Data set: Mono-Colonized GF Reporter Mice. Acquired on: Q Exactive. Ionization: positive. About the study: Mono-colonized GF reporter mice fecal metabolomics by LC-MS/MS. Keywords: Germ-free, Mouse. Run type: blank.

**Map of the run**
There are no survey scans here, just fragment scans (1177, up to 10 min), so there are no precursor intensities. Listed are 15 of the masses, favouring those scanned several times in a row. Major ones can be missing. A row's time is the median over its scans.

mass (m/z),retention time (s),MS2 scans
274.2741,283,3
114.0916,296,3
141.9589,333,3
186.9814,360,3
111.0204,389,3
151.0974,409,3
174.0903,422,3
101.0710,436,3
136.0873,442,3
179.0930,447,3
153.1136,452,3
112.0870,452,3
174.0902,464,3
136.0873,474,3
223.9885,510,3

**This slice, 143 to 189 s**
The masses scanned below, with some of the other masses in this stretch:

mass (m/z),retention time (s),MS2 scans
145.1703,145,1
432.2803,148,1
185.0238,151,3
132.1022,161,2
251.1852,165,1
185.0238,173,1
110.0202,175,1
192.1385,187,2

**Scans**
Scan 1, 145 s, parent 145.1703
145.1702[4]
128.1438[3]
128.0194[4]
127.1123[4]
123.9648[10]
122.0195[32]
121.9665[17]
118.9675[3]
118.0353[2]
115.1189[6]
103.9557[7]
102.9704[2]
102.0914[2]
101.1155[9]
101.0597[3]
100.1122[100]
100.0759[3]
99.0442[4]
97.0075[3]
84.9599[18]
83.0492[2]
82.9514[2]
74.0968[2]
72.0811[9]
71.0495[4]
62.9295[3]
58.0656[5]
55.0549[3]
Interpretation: Ion C8H21N2+, likely [M+H]+ of C8H20N2; structure open. Confidence 0.91.
Fragment ions:
  m/z 58.0656 C3H8N+ loss of C5H13N
  m/z 72.0811 C4H10N+ loss of C4H11N
  m/z 100.1122 C6H14N+ loss of C2H7N
  m/z 145.1702 C8H21N2+ (precursor)
Chance of each structure for C8H20N2 [M+H]+:
  N,N'-diethylbutane-1,4-diamine, CCNCCCCNCC 22%
  not listed 78%

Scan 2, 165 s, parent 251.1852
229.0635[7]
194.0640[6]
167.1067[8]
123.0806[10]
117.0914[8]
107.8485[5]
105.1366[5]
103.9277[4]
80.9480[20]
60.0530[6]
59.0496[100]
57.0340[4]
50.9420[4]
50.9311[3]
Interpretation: Ion C12H27O5+, likely [M+H]+ of C12H26O5; structure open. Confidence 0.94.
Fragment ions:
  m/z 57.0340 C3H5O+
  m/z 59.0496 C3H7O+ loss of C9H20O4
  m/z 117.0914 C6H13O2+ loss of C6H14O3
  m/z 123.0806 C8H11O+
  m/z 167.1067 C10H15O2+
Chance of each structure for C12H26O5 [M+H]+:
  Tetrapropylene glycol, CC(O)COC(C)COC(C)COC(C)CO 52%
  CC(O)COC(C)COCC(C)OCC(C)O 5%
  1-[2-[2-(2-hydroxypropoxy)propoxy]propoxy]propan-2-ol, CC(O)COCC(C)OCC(C)OCC(C)O 5%
  CC(O)COCC(C)OC(C)COCC(C)O 5%
  not listed 33%

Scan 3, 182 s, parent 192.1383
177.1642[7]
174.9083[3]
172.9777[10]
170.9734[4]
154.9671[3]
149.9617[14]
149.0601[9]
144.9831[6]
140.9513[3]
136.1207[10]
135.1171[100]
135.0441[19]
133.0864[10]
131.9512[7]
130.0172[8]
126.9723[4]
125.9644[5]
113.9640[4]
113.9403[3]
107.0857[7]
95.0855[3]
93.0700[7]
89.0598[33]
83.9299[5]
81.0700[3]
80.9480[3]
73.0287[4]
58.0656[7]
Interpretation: Ion formula C12H18NO+; adduct and structure open. May be an in-source fragment. Confidence 0.91.
Fragment ions:
  m/z 58.0656 C3H8N+ loss of C9H10O
  m/z 93.0700 C7H9+ loss of C5H9NO
  m/z 107.0857 C8H11+ loss of C4H7NO
  m/z 135.1171 C10H15+ loss of C2H3NO

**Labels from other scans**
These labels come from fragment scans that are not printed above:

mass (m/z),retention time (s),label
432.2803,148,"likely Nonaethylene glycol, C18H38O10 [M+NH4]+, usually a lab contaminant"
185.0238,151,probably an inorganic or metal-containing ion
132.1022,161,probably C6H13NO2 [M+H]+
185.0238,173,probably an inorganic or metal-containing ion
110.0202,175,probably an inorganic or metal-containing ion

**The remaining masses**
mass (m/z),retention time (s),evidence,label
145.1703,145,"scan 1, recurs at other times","probably C8H20N2 [M+H]+ (perhaps background, or a peak's tail)"
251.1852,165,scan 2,probably C12H26O5 [M+H]+
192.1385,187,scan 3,probably C12H18NO+